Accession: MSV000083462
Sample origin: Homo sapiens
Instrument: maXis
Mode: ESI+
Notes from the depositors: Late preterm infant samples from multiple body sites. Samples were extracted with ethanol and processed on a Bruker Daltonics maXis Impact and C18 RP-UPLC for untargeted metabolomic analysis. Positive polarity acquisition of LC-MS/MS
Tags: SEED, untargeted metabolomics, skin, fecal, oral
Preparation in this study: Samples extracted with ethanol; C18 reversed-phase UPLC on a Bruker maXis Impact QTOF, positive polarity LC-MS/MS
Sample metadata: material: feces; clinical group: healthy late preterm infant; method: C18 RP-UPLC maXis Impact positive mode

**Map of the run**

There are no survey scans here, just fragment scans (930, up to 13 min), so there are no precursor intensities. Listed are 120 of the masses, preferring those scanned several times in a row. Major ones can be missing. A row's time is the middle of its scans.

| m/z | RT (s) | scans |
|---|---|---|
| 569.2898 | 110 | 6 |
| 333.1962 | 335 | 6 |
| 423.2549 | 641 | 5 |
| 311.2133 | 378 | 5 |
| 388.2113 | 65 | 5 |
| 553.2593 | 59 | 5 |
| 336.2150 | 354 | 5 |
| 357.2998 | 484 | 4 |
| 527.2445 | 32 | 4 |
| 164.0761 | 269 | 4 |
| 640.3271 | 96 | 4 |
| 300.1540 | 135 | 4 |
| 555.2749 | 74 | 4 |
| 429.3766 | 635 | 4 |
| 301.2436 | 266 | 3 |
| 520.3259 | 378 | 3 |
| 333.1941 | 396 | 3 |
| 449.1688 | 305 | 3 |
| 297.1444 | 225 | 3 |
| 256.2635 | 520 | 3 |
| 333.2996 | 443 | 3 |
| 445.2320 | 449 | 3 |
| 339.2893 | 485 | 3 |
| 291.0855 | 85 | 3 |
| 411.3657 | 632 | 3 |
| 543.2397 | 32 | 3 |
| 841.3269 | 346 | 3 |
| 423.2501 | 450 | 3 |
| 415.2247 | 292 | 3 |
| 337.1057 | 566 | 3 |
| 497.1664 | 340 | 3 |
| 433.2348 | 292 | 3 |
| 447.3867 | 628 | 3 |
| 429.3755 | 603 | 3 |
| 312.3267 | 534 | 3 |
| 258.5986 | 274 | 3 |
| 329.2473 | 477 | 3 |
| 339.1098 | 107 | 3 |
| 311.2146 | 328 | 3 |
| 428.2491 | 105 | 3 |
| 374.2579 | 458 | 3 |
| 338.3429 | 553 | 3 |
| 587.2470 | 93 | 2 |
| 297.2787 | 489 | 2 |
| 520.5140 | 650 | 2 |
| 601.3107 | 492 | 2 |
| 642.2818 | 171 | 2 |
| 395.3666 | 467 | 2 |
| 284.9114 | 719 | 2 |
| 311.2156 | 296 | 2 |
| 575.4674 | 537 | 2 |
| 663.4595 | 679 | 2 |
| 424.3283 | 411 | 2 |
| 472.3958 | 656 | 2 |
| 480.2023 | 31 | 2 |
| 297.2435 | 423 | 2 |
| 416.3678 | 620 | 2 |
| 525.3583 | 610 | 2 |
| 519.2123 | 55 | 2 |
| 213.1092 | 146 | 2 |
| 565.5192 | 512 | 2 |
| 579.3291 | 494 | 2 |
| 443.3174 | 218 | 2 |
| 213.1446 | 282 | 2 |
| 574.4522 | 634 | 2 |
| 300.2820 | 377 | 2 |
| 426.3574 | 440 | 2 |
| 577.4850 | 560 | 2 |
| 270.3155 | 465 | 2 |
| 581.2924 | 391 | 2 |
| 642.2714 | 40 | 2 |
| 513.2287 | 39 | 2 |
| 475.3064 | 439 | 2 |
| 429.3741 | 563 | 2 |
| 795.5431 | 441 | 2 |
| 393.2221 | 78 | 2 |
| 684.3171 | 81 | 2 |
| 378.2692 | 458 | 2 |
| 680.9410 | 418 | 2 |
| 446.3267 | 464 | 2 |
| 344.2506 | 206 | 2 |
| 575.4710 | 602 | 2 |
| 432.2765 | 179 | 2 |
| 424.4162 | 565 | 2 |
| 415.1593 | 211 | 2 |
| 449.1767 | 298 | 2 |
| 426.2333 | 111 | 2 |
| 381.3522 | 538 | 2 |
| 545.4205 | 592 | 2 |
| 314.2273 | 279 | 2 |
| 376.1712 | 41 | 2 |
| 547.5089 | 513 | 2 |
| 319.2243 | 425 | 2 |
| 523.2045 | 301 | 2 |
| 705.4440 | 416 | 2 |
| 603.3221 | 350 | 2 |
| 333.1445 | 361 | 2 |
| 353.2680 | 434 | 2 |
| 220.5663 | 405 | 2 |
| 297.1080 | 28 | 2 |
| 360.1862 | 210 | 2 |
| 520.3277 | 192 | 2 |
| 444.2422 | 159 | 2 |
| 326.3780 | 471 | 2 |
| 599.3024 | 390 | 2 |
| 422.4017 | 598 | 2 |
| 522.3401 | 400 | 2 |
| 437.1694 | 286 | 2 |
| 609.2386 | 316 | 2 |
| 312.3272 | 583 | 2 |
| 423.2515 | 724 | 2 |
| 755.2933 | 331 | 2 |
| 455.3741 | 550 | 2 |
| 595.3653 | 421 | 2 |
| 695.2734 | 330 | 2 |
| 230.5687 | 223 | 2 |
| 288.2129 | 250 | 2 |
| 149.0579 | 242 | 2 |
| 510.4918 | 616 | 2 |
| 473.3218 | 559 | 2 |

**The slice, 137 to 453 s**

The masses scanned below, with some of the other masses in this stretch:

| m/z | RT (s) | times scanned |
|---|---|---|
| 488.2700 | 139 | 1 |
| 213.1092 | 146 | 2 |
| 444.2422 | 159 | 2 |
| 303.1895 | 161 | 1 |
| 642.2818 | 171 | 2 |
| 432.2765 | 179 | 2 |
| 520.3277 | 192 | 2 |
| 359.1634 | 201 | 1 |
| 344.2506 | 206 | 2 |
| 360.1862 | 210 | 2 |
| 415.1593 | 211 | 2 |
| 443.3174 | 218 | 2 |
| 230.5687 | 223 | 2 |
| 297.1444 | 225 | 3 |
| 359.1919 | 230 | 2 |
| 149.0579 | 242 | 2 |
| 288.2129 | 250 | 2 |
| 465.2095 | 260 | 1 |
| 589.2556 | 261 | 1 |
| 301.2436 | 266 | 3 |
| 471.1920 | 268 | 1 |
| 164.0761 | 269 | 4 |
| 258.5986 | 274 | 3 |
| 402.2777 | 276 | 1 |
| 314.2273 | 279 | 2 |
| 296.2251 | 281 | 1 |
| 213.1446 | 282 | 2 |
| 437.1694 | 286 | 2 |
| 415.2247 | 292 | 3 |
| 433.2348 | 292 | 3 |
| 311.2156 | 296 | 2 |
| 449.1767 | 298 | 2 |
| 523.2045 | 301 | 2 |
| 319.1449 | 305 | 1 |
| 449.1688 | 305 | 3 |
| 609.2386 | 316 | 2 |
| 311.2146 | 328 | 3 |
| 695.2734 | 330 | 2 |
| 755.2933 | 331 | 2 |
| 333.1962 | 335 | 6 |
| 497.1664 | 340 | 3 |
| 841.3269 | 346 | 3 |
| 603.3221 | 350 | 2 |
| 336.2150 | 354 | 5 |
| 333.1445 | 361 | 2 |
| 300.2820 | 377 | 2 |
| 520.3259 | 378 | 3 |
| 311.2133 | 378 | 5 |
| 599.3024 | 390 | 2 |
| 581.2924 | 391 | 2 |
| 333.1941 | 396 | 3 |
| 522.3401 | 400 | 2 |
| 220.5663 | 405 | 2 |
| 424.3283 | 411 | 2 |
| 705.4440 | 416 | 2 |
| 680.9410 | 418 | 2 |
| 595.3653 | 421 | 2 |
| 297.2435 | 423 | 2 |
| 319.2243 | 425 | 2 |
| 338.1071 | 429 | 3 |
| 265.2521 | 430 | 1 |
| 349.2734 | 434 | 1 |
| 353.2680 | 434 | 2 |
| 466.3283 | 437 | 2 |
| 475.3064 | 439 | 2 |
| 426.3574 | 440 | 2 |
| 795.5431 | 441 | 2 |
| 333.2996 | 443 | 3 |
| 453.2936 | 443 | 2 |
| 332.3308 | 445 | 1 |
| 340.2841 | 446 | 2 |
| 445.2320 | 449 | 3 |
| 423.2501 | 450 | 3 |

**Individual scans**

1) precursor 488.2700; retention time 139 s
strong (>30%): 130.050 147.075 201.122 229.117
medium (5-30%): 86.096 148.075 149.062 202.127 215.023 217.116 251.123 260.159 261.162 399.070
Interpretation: C21H38N5O8+; most likely C21H37N5O8 as [M+H]+. No structure assigned.
Peaks:
  260.159 = C11H22N3O4+
  251.123 = C9H19N2O6+
  201.122 = C9H17N2O3+
  130.050 = C5H8NO3+
  86.096 = C5H12N+

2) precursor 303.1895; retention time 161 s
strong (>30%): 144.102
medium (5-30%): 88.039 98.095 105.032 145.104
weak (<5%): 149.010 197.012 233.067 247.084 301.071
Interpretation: C14H27N2O5+; most likely C14H26N2O5 as [M+H]+. No structure assigned.
Peaks:
  144.102 = C7H14NO2+ loss of C7H13NO3
  105.032 = C7H5O+
  88.039 = C3H6NO2+

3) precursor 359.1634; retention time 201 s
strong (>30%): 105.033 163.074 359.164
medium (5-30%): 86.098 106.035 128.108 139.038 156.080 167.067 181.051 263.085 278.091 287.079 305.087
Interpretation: Small ions: 156.080 C11H10N+, 128.108 C7H14NO+, 86.098 C5H12N+. No formula scored well. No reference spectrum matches.

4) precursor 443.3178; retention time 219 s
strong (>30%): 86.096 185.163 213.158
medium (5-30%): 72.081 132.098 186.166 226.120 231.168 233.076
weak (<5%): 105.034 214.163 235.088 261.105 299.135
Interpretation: Small ions: 86.096 C5H12N+, 72.081 C4H10N+. No formula scored well. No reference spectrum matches.

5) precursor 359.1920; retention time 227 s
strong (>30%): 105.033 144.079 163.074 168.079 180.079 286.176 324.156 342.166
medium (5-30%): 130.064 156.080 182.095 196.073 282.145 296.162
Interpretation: Losses from the precursor: NH3 to 342.166, H2O + NH3 to 324.156. Ranked ion formulas (unconfirmed): C15H27N4O6+, score 0.64. If right, neutral C15H26N4O6, [M+H]+. If C15H27N4O6+: peaks explained: 342.166 C15H24N3O6+, 324.156 C15H22N3O5+, 296.162 C14H22N3O4+, 286.176 C13H24N3O4+, 282.145 C13H20N3O4+. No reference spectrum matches.

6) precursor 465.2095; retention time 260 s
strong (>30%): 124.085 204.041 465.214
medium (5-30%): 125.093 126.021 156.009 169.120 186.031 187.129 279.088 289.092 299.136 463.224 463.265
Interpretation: No formula scored well. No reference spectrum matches.

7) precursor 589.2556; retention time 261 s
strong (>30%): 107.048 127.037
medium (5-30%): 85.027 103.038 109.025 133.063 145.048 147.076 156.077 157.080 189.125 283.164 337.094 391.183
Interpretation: Small ions: 147.076 C5H11N2O3+, 103.038 C4H7O3+. No formula scored well. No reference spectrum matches.

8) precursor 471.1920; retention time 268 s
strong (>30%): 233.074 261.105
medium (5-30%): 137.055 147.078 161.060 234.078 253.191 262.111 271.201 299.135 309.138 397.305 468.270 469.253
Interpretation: Losses from the precursor: C6H10O5 to 309.138. No formula scored well. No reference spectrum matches.

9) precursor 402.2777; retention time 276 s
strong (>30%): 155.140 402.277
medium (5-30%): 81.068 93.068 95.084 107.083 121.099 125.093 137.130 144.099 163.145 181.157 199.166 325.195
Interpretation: No formula scored well. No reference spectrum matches.

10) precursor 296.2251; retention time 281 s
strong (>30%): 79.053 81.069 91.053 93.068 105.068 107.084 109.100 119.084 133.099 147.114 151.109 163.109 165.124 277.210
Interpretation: No formula scored well. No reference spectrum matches.

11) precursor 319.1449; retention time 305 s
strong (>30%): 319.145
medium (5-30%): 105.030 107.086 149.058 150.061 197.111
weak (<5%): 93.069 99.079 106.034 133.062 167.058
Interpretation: Small ions: 107.086 C8H11+, 93.069 C7H9+. No formula scored well. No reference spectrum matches.

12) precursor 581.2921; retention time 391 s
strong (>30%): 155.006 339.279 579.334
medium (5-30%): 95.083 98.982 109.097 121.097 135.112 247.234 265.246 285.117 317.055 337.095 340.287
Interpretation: Small ions: 135.112 C5H15N2O2+, 121.097 C4H13N2O2+. No formula scored well. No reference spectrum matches.

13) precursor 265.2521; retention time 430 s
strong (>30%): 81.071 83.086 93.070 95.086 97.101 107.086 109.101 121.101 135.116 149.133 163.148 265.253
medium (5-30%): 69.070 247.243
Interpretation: Ion formula C18H33O+; adduct and structure open.
Peaks:
  265.253 = C18H33O+ (precursor)
  247.243 = C18H31+ loss of H2O
  163.148 = C12H19+ loss of C6H14O
  149.133 = C11H17+ loss of C7H16O
  135.116 = C10H15+ loss of C8H18O
  121.101 = C9H13+ loss of C9H20O
  109.101 = C8H13+ loss of C10H20O
  107.086 = C8H11+ loss of C10H22O
  97.101 = C7H13+ loss of C11H20O
  95.086 = C7H11+ loss of C11H22O
  93.070 = C7H9+ loss of C11H24O
  83.086 = C6H11+ loss of C12H22O
  81.071 = C6H9+ loss of C12H24O
  69.070 = C5H9+ loss of C13H24O

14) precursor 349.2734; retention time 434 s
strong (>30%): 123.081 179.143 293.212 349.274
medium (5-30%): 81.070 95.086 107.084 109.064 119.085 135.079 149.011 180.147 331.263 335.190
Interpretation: Ion formula C22H37O3+; adduct and structure open.
Peaks:
  349.274 = C22H37O3+ (precursor)
  331.263 = C22H35O2+ loss of H2O
  293.212 = C18H29O3+ loss of C4H8
  179.143 = C12H19O+ loss of C10H18O2
  123.081 = C8H11O+
  119.085 = C9H11+
  109.064 = C7H9O+
  95.086 = C7H11+
  81.070 = C6H9+

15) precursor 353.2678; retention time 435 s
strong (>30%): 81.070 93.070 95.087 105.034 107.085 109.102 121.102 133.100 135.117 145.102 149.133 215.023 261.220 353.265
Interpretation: Level 3: C21H36O4 | [M+H]+ | MG 18:3 or isomer. Double-bond position and branching are not determined.
Peaks:
  353.265 = C21H37O4+ (precursor)
  261.220 = C18H29O+ loss of C3H8O3
  149.133 = C11H17+
  145.102 = C11H13+
  135.117 = C10H15+
  121.102 = C9H13+
  109.102 = C8H13+
  107.085 = C8H11+
  93.070 = C7H9+
  81.070 = C6H9+

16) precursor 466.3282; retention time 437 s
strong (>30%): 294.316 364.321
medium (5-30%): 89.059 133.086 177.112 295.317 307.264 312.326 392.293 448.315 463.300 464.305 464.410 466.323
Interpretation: C23H48NO6P, [M+H]+: LPE O-18:1 or an isomer (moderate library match). Double-bond position and branching are not determined.
Peaks:
  392.293 = C20H43NO4P+ loss of C3H6O2
  312.326 = C20H42NO+ loss of C3H7O5P
  294.316 = C20H40N+ loss of C3H9O6P

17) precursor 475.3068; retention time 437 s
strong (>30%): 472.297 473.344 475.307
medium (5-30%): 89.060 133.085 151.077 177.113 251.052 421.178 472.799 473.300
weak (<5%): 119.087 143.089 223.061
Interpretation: Small ions: 151.077 C9H11O2+, 89.060 C4H9O2+. No formula scored well. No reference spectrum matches.

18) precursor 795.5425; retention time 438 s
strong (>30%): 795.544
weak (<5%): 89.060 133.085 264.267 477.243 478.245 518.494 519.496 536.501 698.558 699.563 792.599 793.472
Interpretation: Ion formula probably C39H80NaO14+. Another ion of the same compound would help confirm this.

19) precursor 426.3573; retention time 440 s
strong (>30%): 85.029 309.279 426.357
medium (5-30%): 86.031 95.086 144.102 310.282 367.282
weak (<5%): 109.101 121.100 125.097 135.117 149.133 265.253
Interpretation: Level 3: CAR 18:1 | C25H47NO4 | [M+H]+. Double-bond position and branching are not determined.
Peaks:
  426.357 = C25H48NO4+ (precursor)
  309.279 = C20H37O2+ loss of C5H11NO2
  265.253 = C18H33O+ loss of C7H15NO3
  149.133 = C11H17+
  144.102 = C7H14NO2+
  135.117 = C10H15+
  109.101 = C8H13+
  95.086 = C7H11+
  85.029 = C4H5O2+

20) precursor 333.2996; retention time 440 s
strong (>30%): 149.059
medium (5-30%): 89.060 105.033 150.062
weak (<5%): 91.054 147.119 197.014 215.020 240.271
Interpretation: C19H41O4+; most likely C19H40O4 as [M+H]+. No structure assigned.

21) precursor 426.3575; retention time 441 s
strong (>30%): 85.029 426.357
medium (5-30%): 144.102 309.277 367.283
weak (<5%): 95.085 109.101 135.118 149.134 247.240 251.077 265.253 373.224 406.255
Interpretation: CAR 18:1, C25H47NO4, [M+H]+; acylcarnitine by its class-specific fragments. Double-bond position and branching are not determined.
Peaks:
  426.357 = C25H48NO4+ (precursor)
  367.283 = C22H39O4+ loss of C3H9N
  309.277 = C20H37O2+ loss of C5H11NO2
  265.253 = C18H33O+ loss of C7H15NO3
  144.102 = C7H14NO2+
  109.101 = C8H13+
  95.085 = C7H11+
  85.029 = C4H5O2+

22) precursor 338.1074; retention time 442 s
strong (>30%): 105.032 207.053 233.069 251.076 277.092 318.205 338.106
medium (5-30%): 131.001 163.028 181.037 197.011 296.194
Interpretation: Ion formula probably C18H18NaO5+. The selected precursor is its M+1 isotope peak.

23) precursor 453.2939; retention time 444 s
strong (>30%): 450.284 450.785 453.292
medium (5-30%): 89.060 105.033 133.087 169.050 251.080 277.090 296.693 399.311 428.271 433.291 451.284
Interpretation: Small ions: 89.060 C4H9O2+. No formula scored well. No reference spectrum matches.

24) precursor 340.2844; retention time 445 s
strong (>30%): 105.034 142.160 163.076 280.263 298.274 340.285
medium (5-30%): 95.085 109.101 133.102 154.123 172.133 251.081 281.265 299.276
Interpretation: Ion formula C20H38NO3+; adduct and structure open.
Peaks:
  340.285 = C20H38NO3+ (precursor)
  298.274 = C18H36NO2+ loss of C2H2O
  280.263 = C18H34NO+ loss of C2H4O2
  172.133 = C9H18NO2+ loss of C11H20O
  163.076 = C10H11O2+
  154.123 = C9H16NO+ loss of C11H22O2
  142.160 = C9H20N+ loss of C11H18O3
  133.102 = C10H13+
  109.101 = C8H13+
  105.034 = C7H5O+
  95.085 = C7H11+

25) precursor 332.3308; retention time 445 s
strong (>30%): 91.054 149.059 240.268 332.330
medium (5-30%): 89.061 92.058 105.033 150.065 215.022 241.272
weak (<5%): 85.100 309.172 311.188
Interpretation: Ion formula C23H42N+; adduct and structure open.
Peaks:
  332.330 = C23H42N+ (precursor)
  240.268 = C16H34N+ loss of C7H8
  91.054 = C7H7+

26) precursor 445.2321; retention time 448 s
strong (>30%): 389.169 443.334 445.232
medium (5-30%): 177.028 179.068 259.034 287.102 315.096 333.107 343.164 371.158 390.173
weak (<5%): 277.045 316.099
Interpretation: Ion formula probably C20H39NaO7P+. Class: Organic phosphonic acids and derivatives.
Peaks:
  445.232 = C20H39NaO7P+ (precursor)
  389.169 = C16H31NaO7P+ loss of C4H8
  371.158 = C16H29NaO6P+ loss of C4H10O
  343.164 = C15H29NaO5P+ loss of C5H10O2
  333.107 = C12H23NaO7P+ loss of C8H16
  315.096 = C12H21NaO6P+ loss of C8H18O
  287.102 = C11H21NaO5P+ loss of C9H18O2
  277.045 = C8H15NaO7P+ loss of C12H24
  259.034 = C8H13NaO6P+ loss of C12H26O
  179.068 = C8H12NaO3+
  177.028 = C4H11NaO4P+

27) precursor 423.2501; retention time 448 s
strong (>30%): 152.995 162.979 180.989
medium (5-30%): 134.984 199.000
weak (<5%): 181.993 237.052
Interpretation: Tentatively dibutyl 2-dibutoxyphosphorylbutanedioate, CCCCOC(=O)CC(C(=O)OCCCC)P(=O)(OCCCC)OCCCC (C20H39O7P, [M+H]+).
Possible structures for C20H39O7P [M+H]+ (probability):
  dibutyl 2-dibutoxyphosphorylbutanedioate, CCCCOC(=O)CC(C(=O)OCCCC)P(=O)(OCCCC)OCCCC, p=0.64
  not listed, p=0.36
Peaks:
  237.052 = C8H14O6P+ loss of C12H26O
  199.000 = C4H8O7P+
  180.989 = C4H6O6P+
  162.979 = C4H4O5P+
  152.995 = C3H6O5P+
  134.984 = C3H4O4P+

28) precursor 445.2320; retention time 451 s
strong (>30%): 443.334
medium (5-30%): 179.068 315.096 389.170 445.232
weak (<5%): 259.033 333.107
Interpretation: Elutes with scan 27, and the two masses fit one molecule, C20H39O7P, as [M+H]+ there and [M+Na]+ here. So this ion is probably C20H39NaO7P+.

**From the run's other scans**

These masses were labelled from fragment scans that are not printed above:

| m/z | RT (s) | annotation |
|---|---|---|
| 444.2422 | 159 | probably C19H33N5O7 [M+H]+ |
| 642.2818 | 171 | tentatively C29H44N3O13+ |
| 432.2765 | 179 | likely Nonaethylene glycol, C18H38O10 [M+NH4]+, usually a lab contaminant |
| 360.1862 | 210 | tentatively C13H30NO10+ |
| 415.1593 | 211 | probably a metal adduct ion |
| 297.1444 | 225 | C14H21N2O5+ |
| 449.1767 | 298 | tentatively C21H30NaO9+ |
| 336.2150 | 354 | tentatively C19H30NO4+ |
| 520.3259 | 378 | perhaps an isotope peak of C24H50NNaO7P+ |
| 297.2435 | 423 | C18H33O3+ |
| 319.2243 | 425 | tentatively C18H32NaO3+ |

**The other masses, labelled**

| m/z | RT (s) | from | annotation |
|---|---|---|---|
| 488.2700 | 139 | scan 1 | probably C21H37N5O8 [M+H]+ |
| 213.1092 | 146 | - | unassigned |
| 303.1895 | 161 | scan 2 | probably C14H26N2O5 [M+H]+ |
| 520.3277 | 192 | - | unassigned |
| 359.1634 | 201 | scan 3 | unassigned |
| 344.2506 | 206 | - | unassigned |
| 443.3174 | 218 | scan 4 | unassigned |
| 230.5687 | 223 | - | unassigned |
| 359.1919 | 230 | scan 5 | unassigned |
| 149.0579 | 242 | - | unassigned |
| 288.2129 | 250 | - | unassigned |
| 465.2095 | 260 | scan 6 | unassigned |
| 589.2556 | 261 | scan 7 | unassigned |
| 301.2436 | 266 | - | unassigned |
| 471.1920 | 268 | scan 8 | unassigned |
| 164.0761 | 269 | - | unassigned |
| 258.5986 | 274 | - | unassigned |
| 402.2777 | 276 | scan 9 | unassigned |
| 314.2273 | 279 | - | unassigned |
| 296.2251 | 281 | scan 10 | unassigned |
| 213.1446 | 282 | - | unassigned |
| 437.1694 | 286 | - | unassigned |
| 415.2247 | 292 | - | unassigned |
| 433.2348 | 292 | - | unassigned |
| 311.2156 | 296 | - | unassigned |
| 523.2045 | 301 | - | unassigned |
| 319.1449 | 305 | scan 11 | unassigned |
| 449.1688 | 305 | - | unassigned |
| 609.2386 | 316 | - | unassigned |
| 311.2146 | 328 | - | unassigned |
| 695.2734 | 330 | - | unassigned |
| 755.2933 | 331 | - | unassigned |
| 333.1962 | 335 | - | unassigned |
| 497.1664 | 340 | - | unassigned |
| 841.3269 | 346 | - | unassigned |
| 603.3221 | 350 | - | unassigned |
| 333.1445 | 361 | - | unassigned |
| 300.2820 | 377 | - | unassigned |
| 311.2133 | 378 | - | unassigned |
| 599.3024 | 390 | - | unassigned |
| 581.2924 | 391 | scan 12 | unassigned |
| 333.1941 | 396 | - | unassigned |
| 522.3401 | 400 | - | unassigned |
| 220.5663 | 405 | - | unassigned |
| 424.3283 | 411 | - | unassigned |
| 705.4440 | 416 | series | likely a PEG-type polymer or detergent, in a series 44.026 Da apart in neutral mass |
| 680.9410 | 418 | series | likely a PEG-type polymer or detergent, in a series 44.026 Da apart in neutral mass |
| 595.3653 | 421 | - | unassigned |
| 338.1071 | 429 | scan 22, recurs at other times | perhaps an isotope peak of C18H18NaO5+ (perhaps background, or a peak's tail) |
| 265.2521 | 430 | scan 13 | C18H33O+ |
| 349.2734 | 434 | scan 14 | C22H37O3+ |
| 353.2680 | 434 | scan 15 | tentatively MG 18:3 or an isomer, C21H36O4 [M+H]+ |
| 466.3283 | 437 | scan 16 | tentatively LPE O-18:1 or an isomer, C23H48NO6P [M+H]+ |
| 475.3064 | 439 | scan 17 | unassigned |
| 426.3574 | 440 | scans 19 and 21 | CAR 18:1, C25H47NO4 [M+H]+ |
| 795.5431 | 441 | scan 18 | tentatively C39H80NaO14+ |
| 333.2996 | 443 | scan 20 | probably C19H40O4 [M+H]+ |
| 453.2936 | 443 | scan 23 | unassigned |
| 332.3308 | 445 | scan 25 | C23H42N+ |
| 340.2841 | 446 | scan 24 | C20H38NO3+ |
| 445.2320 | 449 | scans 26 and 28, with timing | probably [M+Na]+ of the molecule that gives 423.2501 (tentatively dibutyl 2-dibutoxyphosphorylbutanedioate), usually a lab contaminant |
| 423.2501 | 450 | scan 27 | tentatively dibutyl 2-dibutoxyphosphorylbutanedioate, C20H39O7P [M+H]+, usually a lab contaminant |

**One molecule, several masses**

- At 450 s, 2 masses probably come from one molecule, tentatively dibutyl 2-dibutoxyphosphorylbutanedioate (C20H39O7P), usually a lab contaminant: 423.2501 [M+H]+ and 445.2320 [M+Na]+.